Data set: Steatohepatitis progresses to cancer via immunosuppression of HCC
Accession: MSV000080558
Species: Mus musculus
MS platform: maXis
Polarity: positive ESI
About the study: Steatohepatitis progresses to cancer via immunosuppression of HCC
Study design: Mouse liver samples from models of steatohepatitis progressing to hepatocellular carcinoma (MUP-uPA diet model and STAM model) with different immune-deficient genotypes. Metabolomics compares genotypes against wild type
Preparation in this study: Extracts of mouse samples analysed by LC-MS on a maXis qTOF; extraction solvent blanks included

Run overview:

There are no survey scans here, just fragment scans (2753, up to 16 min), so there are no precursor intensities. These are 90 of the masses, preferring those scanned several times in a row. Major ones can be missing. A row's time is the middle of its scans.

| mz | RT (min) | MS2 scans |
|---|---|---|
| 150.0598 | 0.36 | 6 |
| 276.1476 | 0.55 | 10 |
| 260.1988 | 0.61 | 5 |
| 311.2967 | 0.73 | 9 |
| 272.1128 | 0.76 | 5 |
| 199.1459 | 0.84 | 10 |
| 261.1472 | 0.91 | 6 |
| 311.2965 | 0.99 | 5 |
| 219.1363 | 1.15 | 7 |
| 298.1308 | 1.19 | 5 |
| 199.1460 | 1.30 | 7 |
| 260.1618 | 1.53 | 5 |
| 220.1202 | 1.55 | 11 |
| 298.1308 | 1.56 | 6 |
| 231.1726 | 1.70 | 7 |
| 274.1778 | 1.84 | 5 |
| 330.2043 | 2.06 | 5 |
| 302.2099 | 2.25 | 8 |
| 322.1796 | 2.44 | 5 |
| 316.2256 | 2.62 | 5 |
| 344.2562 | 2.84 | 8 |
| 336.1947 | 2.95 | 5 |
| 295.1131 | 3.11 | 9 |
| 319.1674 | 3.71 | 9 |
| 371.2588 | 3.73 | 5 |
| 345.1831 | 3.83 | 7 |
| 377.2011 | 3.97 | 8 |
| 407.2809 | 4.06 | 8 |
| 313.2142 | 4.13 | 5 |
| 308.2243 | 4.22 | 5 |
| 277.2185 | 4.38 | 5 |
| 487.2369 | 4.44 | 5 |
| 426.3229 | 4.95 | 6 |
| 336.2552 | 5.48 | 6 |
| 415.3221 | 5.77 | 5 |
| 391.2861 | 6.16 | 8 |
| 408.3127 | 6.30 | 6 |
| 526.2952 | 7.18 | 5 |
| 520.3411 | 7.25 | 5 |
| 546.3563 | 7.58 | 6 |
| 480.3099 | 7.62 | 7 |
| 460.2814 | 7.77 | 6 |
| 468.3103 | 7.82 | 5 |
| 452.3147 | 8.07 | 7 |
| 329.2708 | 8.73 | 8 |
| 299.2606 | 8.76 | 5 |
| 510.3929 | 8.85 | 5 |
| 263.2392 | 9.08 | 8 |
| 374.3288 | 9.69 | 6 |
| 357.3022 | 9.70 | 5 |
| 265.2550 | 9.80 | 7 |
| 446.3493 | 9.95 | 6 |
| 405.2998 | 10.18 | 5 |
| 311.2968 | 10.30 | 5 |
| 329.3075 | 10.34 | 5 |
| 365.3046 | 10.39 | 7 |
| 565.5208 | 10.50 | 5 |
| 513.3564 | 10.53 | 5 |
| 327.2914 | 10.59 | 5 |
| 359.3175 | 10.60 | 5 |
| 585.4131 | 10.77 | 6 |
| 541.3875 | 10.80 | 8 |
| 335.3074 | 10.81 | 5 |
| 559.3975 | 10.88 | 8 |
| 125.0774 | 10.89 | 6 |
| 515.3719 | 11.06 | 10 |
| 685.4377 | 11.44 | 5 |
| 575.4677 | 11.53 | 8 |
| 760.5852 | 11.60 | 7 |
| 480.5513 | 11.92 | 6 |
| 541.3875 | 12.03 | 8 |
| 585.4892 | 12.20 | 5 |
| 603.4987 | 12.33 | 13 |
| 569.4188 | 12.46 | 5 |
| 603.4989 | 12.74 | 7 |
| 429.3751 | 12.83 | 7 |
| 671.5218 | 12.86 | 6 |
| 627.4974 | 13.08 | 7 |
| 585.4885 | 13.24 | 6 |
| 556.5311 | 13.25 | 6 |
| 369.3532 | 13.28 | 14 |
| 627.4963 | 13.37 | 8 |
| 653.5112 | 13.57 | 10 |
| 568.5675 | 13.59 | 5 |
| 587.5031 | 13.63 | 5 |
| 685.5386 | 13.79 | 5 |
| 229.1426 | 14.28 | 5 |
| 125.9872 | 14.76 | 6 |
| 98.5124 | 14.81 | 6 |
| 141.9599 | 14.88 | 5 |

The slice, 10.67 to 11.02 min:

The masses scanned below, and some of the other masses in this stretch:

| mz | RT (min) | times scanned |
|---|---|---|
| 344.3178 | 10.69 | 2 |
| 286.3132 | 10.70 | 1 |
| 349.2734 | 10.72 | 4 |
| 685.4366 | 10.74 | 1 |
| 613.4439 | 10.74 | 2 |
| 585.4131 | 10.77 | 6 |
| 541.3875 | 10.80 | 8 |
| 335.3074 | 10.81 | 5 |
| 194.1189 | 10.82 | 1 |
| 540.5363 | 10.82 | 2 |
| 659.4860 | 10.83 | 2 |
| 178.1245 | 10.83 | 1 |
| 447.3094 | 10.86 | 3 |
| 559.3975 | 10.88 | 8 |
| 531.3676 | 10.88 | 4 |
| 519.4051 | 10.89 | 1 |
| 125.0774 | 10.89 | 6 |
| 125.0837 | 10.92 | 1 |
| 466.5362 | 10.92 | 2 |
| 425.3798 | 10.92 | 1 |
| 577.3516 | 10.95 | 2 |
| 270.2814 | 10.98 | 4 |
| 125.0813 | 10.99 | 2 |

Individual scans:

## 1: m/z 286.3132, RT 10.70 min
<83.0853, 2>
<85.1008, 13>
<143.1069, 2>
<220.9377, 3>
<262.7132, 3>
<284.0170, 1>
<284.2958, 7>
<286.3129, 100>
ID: Best ion formula, uncertain: C18H40NO+. This scan alone may not settle the call.

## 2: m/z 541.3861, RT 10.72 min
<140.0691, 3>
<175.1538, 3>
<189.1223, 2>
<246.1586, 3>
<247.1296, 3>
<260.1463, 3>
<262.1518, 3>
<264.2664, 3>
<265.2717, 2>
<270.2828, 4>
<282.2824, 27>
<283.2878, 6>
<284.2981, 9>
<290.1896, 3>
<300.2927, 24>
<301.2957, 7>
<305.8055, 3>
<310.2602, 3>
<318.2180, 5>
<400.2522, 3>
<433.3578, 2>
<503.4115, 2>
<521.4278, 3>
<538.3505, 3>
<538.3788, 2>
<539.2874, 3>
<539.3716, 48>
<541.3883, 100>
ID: Best ion formula, uncertain: C34H53O5+. This scan alone may not settle the call.

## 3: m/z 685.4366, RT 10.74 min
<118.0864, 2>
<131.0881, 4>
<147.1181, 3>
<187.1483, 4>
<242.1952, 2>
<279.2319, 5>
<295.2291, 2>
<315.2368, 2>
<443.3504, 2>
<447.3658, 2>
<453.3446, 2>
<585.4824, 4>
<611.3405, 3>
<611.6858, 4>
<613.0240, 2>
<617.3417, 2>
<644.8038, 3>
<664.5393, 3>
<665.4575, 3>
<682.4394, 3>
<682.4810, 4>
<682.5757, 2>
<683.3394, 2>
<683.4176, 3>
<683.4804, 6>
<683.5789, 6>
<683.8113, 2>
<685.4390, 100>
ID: Best ion formula, uncertain: C42H63NaO4P+. Another ion of the same compound would help confirm this.

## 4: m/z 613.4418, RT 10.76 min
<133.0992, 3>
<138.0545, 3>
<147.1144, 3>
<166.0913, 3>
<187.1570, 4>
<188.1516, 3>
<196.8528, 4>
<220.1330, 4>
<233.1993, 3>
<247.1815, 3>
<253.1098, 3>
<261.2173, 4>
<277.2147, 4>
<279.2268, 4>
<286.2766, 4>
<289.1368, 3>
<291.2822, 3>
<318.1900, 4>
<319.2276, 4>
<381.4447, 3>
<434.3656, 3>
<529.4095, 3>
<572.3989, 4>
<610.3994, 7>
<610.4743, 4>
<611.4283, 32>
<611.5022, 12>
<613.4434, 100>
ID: Best ion formula, uncertain: C38H61O6+. This scan alone may not settle the call.

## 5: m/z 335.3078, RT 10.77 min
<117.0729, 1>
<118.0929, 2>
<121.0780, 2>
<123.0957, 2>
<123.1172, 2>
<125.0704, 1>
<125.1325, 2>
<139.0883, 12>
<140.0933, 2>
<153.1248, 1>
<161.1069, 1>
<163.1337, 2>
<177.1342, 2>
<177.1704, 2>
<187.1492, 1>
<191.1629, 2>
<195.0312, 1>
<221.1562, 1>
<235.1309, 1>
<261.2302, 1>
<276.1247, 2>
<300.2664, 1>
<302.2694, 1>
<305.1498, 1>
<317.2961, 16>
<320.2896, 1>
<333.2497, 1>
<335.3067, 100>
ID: Best ion formula, uncertain: C21H39N2O+. This scan alone may not settle the call.
Fragment ions:
121.0780 = C7H9N2+
123.1172 = C9H15+
125.0704 = C6H9N2O+
125.1325 = C9H17+
139.0883 = C7H11N2O+
161.1069 = C10H13N2+
317.2961 = C21H37N2+ loss of H2O
335.3067 = C21H39N2O+ precursor

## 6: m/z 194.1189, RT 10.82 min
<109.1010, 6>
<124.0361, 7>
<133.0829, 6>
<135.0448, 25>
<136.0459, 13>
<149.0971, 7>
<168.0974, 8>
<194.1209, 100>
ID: Best ion formula, uncertain: C11H16NO2+.
Fragment ions:
109.1010 = C8H13+ loss of C3H3NO2
135.0448 = C8H7O2+ loss of C3H9N
149.0971 = C10H13O+ loss of CH3NO
194.1209 = C11H16NO2+ precursor

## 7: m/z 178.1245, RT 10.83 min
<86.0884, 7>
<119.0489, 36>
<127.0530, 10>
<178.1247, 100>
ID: Ion formula C11H16NO+; adduct and structure open. This scan alone may not settle the call.
Fragment ions:
119.0489 = C8H7O+ loss of C3H9N
178.1247 = C11H16NO+ precursor

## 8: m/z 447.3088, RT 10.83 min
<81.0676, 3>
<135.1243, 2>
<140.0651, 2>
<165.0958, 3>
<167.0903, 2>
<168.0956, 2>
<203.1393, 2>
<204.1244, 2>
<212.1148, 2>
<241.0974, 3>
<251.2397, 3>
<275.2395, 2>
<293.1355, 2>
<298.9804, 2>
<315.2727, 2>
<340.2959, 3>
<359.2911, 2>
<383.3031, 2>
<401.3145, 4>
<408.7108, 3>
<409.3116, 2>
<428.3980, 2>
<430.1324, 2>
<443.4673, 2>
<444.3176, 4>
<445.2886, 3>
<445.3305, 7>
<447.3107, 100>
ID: Best ion formula, uncertain: C27H43O5+. This scan alone may not settle the call.

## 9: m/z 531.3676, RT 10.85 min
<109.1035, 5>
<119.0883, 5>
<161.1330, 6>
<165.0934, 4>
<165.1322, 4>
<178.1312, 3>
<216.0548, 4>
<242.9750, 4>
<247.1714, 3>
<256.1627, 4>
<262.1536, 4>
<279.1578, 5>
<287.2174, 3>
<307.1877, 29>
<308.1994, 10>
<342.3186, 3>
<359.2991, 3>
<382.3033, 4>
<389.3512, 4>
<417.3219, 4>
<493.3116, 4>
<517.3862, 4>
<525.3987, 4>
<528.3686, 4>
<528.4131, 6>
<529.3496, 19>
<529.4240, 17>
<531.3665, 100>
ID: Best ion formula, uncertain: C30H52NaO6+.

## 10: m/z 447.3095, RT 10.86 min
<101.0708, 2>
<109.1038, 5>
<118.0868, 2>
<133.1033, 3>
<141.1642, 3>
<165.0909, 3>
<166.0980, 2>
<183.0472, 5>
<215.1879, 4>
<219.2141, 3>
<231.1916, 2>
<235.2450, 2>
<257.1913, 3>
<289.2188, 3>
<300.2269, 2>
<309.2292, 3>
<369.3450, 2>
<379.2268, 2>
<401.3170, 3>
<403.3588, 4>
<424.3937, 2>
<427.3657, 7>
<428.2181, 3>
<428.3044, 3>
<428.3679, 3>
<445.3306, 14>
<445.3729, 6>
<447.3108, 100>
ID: Best ion formula, uncertain: C27H43O5+. This scan alone may not settle the call.

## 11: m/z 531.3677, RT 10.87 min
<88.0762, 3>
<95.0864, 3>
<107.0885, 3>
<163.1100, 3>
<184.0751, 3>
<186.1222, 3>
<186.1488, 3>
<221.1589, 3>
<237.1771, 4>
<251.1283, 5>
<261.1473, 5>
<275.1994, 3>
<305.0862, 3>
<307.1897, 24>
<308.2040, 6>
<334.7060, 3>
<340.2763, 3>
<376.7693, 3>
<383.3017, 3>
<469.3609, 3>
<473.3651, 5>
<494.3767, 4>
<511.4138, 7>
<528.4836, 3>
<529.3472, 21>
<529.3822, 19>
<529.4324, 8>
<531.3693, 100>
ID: Fragments with one fitting formula: 95.0864 C7H11+, 88.0762 C4H10NO+.

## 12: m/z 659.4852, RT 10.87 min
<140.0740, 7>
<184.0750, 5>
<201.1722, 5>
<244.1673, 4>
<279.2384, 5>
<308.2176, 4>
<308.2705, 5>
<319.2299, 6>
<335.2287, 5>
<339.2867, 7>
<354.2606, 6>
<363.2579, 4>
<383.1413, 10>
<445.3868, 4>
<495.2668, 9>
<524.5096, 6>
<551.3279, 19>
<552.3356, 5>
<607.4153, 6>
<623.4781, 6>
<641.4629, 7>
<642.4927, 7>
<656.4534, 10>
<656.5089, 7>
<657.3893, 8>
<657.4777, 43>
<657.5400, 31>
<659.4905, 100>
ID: Best ion formula, uncertain: C40H67O7+. This scan alone may not settle the call.

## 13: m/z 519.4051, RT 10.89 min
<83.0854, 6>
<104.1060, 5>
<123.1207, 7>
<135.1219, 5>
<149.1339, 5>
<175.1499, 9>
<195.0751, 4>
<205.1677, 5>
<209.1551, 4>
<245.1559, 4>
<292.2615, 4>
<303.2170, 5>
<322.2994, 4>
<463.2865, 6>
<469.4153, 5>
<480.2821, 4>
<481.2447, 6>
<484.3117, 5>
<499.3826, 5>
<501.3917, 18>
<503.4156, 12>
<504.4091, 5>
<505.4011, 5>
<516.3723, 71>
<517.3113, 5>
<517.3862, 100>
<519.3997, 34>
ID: Losses from the precursor: H2O to 501.3917. Fragments with one fitting formula: 149.1339 C11H17+, 104.1060 C5H14NO+, 83.0854 C6H11+.

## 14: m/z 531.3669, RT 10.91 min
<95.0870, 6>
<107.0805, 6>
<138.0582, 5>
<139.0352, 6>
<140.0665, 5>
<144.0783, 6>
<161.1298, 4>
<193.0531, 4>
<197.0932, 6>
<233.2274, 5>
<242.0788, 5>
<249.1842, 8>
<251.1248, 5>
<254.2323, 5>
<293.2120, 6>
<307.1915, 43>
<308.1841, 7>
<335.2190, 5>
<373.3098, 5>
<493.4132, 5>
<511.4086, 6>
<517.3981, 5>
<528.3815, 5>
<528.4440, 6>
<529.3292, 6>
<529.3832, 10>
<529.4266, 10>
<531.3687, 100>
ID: Fragments with one fitting formula: 107.0805 C3H11N2O2+, 95.0870 C7H11+.

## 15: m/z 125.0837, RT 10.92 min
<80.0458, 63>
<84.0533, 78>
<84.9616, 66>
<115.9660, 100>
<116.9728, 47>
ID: Best ion formula, uncertain: C5H9N4+. This scan alone may not settle the call.

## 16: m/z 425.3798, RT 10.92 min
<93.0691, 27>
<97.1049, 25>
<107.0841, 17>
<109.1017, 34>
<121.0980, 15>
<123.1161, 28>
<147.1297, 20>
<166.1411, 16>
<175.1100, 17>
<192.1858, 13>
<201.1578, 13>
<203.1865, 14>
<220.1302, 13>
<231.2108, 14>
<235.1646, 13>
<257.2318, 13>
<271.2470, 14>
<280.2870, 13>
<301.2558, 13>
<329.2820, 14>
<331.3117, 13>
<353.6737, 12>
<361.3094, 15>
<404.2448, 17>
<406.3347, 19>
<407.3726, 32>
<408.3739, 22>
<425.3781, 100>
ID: Ion formula C30H49O+; adduct and structure open.

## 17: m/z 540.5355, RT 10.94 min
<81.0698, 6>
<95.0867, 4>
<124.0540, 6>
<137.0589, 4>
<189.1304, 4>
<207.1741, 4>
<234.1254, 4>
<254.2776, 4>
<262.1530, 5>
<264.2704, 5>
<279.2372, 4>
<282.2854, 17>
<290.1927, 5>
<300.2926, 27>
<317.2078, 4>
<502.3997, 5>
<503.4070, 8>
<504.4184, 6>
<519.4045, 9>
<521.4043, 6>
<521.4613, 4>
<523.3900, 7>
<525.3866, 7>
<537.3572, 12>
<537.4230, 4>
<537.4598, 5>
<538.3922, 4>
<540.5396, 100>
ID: Best ion formula, uncertain: C34H70NO3+. This scan alone may not settle the call.

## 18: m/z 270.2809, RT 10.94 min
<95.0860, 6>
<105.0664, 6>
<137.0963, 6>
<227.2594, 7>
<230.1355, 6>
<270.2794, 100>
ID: Best ion formula, uncertain: C17H36NO+. This scan alone may not settle the call.

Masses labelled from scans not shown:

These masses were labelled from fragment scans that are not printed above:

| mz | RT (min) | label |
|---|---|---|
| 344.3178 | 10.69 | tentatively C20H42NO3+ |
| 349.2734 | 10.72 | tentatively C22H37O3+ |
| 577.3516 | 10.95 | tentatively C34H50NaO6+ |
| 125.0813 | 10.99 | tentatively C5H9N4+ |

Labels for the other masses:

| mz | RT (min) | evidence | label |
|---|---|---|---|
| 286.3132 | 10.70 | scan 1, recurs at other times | tentatively C18H40NO+ (perhaps background, or a peak's tail) |
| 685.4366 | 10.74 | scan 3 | tentatively C42H63NaO4P+ |
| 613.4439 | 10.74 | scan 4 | tentatively C38H61O6+ |
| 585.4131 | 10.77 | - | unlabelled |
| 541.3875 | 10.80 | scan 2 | tentatively C34H53O5+ |
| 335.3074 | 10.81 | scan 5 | tentatively C21H39N2O+ |
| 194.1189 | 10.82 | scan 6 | tentatively C11H16NO2+ |
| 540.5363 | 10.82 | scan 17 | tentatively C34H70NO3+ |
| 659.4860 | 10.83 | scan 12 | tentatively C40H67O7+ |
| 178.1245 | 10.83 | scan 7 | probably C11H16NO+ |
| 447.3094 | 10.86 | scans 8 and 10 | tentatively C27H43O5+ |
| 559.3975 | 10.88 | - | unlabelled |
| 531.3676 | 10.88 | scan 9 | tentatively C30H52NaO6+ |
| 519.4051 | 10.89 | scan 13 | unlabelled |
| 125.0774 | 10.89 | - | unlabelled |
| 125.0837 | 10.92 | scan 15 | tentatively C5H9N4+ |
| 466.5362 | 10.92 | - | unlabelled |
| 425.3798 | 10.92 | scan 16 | probably C30H49O+ |
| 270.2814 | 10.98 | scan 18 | tentatively C17H36NO+ |